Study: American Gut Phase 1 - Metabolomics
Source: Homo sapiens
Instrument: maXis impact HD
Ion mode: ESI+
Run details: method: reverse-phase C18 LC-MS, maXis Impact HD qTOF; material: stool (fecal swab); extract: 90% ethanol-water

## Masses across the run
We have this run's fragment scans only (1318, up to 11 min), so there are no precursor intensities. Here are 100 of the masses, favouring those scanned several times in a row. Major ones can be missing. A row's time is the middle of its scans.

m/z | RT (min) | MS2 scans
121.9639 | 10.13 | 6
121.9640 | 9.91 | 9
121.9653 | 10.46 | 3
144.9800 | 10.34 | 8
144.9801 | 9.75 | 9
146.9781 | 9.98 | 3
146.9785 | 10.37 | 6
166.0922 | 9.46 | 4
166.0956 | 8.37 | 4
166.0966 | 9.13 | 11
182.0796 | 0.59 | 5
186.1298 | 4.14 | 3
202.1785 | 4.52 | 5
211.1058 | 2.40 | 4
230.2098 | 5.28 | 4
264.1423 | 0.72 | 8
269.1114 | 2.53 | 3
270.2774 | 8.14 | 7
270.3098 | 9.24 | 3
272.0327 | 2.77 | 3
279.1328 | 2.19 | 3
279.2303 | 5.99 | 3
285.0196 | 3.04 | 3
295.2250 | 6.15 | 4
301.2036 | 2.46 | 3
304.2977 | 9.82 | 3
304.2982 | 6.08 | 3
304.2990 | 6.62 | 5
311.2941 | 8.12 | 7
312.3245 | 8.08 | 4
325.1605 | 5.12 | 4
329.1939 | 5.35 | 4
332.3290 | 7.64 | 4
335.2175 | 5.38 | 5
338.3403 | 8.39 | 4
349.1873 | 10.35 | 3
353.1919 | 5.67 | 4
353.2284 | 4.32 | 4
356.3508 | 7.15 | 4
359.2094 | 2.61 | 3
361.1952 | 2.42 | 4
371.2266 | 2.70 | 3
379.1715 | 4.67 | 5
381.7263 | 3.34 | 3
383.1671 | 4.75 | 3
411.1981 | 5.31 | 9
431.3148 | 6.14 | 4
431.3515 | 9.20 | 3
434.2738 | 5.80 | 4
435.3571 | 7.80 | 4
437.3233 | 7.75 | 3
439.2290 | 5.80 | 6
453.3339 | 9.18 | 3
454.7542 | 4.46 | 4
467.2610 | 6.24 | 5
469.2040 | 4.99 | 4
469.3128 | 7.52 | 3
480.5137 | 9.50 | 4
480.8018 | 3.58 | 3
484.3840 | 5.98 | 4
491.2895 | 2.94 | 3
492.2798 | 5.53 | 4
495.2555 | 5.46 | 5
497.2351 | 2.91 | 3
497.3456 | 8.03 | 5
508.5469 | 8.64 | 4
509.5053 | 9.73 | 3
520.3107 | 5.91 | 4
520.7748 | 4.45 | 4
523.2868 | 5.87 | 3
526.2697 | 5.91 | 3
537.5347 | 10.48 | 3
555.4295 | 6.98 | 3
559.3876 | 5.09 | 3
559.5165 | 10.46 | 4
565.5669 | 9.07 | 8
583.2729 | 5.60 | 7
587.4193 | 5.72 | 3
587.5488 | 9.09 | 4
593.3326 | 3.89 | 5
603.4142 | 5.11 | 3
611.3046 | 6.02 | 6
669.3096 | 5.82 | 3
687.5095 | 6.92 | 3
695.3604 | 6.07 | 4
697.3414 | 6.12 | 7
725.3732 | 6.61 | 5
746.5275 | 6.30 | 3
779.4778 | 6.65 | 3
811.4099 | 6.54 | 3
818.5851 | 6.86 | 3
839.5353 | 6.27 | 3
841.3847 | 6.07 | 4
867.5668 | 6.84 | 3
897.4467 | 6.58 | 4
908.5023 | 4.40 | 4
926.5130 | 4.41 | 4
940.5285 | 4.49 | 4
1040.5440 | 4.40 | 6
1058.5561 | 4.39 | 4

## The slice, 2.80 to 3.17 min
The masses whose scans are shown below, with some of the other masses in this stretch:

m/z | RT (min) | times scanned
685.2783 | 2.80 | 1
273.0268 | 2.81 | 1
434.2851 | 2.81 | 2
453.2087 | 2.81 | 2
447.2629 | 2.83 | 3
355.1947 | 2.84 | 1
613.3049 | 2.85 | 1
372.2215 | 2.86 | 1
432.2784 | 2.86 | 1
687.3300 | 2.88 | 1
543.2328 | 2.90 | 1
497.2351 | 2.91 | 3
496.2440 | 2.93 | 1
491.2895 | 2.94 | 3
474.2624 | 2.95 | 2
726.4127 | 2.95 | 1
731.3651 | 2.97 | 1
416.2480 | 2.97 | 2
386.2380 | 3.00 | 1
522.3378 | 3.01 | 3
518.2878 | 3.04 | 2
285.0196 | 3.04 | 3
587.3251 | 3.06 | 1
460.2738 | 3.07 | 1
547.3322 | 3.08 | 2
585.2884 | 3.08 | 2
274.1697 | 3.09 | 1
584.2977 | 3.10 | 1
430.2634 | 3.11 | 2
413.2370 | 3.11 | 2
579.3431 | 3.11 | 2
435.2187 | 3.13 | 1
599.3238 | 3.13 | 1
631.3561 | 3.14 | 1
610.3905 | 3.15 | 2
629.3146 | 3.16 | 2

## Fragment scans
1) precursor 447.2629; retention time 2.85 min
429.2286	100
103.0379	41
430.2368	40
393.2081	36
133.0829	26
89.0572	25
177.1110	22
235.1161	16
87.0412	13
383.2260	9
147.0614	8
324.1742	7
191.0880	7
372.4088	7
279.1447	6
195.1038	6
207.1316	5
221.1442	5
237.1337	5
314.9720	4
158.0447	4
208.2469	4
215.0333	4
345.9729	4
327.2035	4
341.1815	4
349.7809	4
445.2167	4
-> Losses from the precursor: NH3 to 430.2368. Fragments with one fitting formula: 103.0379 C4H7O3+.

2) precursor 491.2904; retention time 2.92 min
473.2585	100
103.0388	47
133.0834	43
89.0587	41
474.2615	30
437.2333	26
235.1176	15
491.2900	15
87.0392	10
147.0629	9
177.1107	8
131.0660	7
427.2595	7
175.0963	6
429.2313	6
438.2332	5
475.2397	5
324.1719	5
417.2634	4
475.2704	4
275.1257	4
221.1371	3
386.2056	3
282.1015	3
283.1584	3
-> Fragments with one fitting formula: 103.0388 C4H7O3+, 89.0587 C4H9O2+.

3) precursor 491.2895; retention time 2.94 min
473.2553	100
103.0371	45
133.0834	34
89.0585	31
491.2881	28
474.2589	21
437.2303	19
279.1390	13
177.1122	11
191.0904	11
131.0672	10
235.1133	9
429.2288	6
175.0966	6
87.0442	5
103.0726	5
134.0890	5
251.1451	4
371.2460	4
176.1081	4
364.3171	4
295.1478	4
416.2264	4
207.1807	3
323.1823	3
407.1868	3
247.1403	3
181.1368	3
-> Ion formula probably C28H44O5P+. The call may need more than this one scan. Some main peaks are unassigned, so the spectrum may be mixed.

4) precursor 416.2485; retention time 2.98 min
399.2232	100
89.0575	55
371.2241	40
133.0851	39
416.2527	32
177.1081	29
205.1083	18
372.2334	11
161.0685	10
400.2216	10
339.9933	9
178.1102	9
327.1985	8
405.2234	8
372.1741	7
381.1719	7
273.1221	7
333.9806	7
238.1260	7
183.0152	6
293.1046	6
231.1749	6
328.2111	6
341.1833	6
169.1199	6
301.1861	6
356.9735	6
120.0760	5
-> Ion formula probably C17H38NO10+. This ion alone may not settle the call. (p = 0.65).
Annotated peaks:
  133.0851 C6H13O3+
  205.1083 C12H15NO2+•
  399.2232 C17H35O10+
  416.2527 C17H38NO10+ (precursor)

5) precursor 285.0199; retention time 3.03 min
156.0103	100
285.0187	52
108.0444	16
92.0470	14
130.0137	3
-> Tentatively Sulfaclozine, Nc1ccc(S(=O)(=O)Nc2cncc(Cl)n2)cc1 (C10H9ClN4O2S, [M+H]+). (p = 0.52). Likely class: Benzene and substituted derivatives. A better scan would help confirm this.
Annotated peaks:
  108.0444 C6H6NO+
  156.0103 C6H6NO2S+
  285.0187 C10H10ClN4O2S+ (precursor)
Candidates for C10H9ClN4O2S [M+H]+, with the chance of each:
  Sulfaclozine, Nc1ccc(S(=O)(=O)Nc2cncc(Cl)n2)cc1: 0.52
  Sulfachloropyridazine, Nc1ccc(S(=O)(=O)Nc2ccc(Cl)nn2)cc1: 0.33
  sulfachlorpyrazine, Nc1ccc(S(=O)(=O)Nc2cnc(Cl)cn2)cc1: 0.03
  other: 0.12

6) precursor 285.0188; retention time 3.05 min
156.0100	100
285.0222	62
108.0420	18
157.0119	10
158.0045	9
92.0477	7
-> Tentatively Sulfaclozine, Nc1ccc(S(=O)(=O)Nc2cncc(Cl)n2)cc1 (C10H9ClN4O2S, [M+H]+). (p = 0.51). Likely class: Benzene and substituted derivatives. A better scan would help confirm this.
Annotated peaks:
  108.0420 C4H4N4+•
  156.0100 C4H4N4OS+•
  285.0222 C10H10ClN4O2S+ (precursor)
Candidates for C10H9ClN4O2S [M+H]+, with the chance of each:
  Sulfaclozine, Nc1ccc(S(=O)(=O)Nc2cncc(Cl)n2)cc1: 0.51
  Sulfachloropyridazine, Nc1ccc(S(=O)(=O)Nc2ccc(Cl)nn2)cc1: 0.33
  sulfachlorpyrazine, Nc1ccc(S(=O)(=O)Nc2cnc(Cl)cn2)cc1: 0.03
  other: 0.13

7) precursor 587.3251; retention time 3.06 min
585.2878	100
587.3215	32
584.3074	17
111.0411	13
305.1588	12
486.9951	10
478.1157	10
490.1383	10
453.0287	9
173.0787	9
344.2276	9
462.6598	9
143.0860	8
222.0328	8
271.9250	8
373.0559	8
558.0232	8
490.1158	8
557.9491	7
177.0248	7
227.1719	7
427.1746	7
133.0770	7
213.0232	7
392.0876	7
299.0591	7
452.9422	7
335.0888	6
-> Ion formula probably C26H51O14+. A better scan would help confirm this. Some main peaks are unassigned, so the spectrum may be mixed.

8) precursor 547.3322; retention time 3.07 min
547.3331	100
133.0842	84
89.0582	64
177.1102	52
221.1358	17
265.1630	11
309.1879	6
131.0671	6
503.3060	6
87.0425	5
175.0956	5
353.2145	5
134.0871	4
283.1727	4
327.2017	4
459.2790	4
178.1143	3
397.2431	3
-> Ion formula probably C24H51O13+. A better scan would help confirm this.

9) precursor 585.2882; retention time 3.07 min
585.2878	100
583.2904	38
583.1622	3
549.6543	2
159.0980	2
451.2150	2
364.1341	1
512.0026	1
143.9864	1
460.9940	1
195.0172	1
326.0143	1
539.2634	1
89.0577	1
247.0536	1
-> Ion formula probably C24H50KO13+. This ion alone may not settle the call.

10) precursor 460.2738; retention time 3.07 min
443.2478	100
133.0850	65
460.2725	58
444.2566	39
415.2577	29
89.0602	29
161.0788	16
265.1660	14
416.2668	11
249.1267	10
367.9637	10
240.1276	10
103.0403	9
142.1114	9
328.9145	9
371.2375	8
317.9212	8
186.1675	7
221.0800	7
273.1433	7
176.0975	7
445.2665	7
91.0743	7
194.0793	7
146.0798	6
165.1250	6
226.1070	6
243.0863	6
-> Ion C19H42NO11+, likely [M+NH4]+ of C19H38O11; structure open. A better scan would help confirm this. (p = 0.80).
Annotated peaks:
  89.0602 C4H9O2+
  91.0743 C4H11O2+
  133.0850 C6H13O3+
  221.0800 C12H13O4+
  226.1070 C11H16NO4+
  243.0863 C11H15O6+
  249.1267 C18H17O+
  443.2478 C19H39O11+
  460.2725 C19H42NO11+ (precursor)
Candidates for C19H38O11 [M+NH4]+, with the chance of each:
  O=COCCOCCOCCOCCOCCOCCOCCOCCOCCO (in silico): 0.13
  O=C(O)CCOCCOCCOCCOCCOCCOCCOCCOCCO: 0.07
  other: 0.80

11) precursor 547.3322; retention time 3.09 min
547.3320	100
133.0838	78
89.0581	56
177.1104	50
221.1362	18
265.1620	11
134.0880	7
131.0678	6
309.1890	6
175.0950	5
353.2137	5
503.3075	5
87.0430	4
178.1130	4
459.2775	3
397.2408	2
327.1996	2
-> The ion is C24H51O13+. A better scan would help confirm this.

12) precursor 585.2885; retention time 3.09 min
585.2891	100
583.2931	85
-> Ion formula probably C24H50KO13+. This ion alone may not settle the call.

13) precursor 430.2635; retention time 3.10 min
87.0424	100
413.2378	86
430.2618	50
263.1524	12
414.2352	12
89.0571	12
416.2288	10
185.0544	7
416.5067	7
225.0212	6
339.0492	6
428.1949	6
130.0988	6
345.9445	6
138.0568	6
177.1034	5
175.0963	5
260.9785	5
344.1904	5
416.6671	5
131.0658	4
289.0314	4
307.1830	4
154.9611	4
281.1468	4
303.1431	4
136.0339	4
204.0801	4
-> Ion formula probably C18H40NO10+. This ion alone may not settle the call.

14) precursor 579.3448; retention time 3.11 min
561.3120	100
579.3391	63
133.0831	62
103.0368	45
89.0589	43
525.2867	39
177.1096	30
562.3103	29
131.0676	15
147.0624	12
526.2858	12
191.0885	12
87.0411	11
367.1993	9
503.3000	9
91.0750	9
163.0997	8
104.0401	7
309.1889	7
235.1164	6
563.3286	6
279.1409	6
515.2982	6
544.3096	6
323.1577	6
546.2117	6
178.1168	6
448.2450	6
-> Fragments with one fitting formula: 91.0750 C4H11O2+, 89.0589 C4H9O2+.

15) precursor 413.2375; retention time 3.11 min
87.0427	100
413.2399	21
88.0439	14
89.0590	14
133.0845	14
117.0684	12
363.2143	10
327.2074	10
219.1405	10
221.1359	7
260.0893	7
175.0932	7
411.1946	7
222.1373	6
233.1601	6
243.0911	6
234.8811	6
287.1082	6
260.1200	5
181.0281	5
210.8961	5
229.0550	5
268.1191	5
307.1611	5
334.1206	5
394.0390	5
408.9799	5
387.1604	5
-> Ion formula probably C18H37O10+.

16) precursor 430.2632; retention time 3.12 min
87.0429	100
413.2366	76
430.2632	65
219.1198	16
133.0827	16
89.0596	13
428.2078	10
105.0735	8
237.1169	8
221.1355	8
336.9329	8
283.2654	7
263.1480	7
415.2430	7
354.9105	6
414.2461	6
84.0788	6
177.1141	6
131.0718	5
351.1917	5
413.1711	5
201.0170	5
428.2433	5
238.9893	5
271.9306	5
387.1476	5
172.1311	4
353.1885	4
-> Ion formula probably C18H40NO10+. This ion alone may not settle the call. (p = 0.65).
Annotated peaks:
  87.0429 C4H7O2+
  89.0596 C4H9O2+
  413.2366 C18H37O10+
  430.2632 C18H40NO10+ (precursor)

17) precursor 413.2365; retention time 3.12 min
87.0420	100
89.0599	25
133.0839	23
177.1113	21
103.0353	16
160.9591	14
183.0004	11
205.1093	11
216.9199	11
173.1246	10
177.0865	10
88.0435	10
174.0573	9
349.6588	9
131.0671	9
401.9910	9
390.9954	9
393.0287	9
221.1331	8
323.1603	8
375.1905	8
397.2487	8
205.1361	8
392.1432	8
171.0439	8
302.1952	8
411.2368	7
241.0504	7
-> The ion is C18H37O10+. A better scan would help confirm this. Some main peaks are unassigned, so the spectrum may be mixed.

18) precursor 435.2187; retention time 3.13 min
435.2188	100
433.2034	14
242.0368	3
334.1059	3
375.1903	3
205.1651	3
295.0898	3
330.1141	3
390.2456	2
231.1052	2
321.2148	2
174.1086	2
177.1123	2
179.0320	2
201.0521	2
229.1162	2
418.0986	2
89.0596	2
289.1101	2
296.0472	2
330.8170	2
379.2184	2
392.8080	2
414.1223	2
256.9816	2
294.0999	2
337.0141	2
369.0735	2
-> Ion formula probably C18H36NaO10+. This ion alone may not settle the call.

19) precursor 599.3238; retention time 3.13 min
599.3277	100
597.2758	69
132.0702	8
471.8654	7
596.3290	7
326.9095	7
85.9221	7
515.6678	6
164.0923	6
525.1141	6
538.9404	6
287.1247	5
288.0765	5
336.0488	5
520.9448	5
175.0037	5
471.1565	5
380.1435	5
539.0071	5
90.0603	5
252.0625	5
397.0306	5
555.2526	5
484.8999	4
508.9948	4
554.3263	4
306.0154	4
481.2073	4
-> Ion formula probably C25H52NaO14+. This ion alone may not settle the call.

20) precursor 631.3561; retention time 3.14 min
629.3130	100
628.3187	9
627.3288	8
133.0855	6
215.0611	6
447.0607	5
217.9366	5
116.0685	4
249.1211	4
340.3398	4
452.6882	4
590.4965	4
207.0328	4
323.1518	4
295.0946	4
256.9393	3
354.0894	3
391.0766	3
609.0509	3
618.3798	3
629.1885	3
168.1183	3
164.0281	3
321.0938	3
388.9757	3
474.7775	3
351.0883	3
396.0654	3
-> Ion formula probably C28H55O15+. A better scan would help confirm this. Some main peaks are unassigned, so the spectrum may be mixed.

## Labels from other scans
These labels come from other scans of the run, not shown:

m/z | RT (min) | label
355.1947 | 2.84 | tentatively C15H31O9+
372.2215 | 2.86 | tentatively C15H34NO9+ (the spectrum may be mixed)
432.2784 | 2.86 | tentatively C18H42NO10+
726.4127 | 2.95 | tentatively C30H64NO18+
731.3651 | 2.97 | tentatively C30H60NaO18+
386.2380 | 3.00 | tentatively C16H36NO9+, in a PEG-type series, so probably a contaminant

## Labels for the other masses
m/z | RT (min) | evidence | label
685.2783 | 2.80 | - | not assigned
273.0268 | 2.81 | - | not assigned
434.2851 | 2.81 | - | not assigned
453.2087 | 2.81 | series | probably an ethoxylated polymer, in a series with steps of C2H4O
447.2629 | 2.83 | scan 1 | not assigned
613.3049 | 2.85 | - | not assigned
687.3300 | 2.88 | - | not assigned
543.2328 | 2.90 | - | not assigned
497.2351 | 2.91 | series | probably an ethoxylated polymer, in a series with steps of C2H4O
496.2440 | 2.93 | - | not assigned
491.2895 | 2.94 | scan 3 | tentatively C28H44O5P+ (the spectrum may be mixed)
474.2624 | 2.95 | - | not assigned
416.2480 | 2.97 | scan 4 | tentatively C17H38NO10+
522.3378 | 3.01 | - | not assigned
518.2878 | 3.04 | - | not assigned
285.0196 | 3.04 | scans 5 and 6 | tentatively Sulfaclozine, C10H9ClN4O2S [M+H]+, often an added standard
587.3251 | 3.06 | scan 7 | tentatively C26H51O14+ (the spectrum may be mixed)
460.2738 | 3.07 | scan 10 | probably C19H38O11 [M+NH4]+
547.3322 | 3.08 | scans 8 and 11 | tentatively C24H51O13+
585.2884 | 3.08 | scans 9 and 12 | tentatively C24H50KO13+
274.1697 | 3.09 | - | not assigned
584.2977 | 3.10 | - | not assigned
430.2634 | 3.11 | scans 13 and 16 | tentatively C18H40NO10+, in a PEG-type series, so probably a contaminant
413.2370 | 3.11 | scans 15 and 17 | tentatively C18H37O10+, in a PEG-type series, so probably a contaminant
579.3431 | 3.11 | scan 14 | not assigned
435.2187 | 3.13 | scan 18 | tentatively C18H36NaO10+
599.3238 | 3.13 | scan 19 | tentatively C25H52NaO14+
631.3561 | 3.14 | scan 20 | tentatively C28H55O15+ (the spectrum may be mixed)
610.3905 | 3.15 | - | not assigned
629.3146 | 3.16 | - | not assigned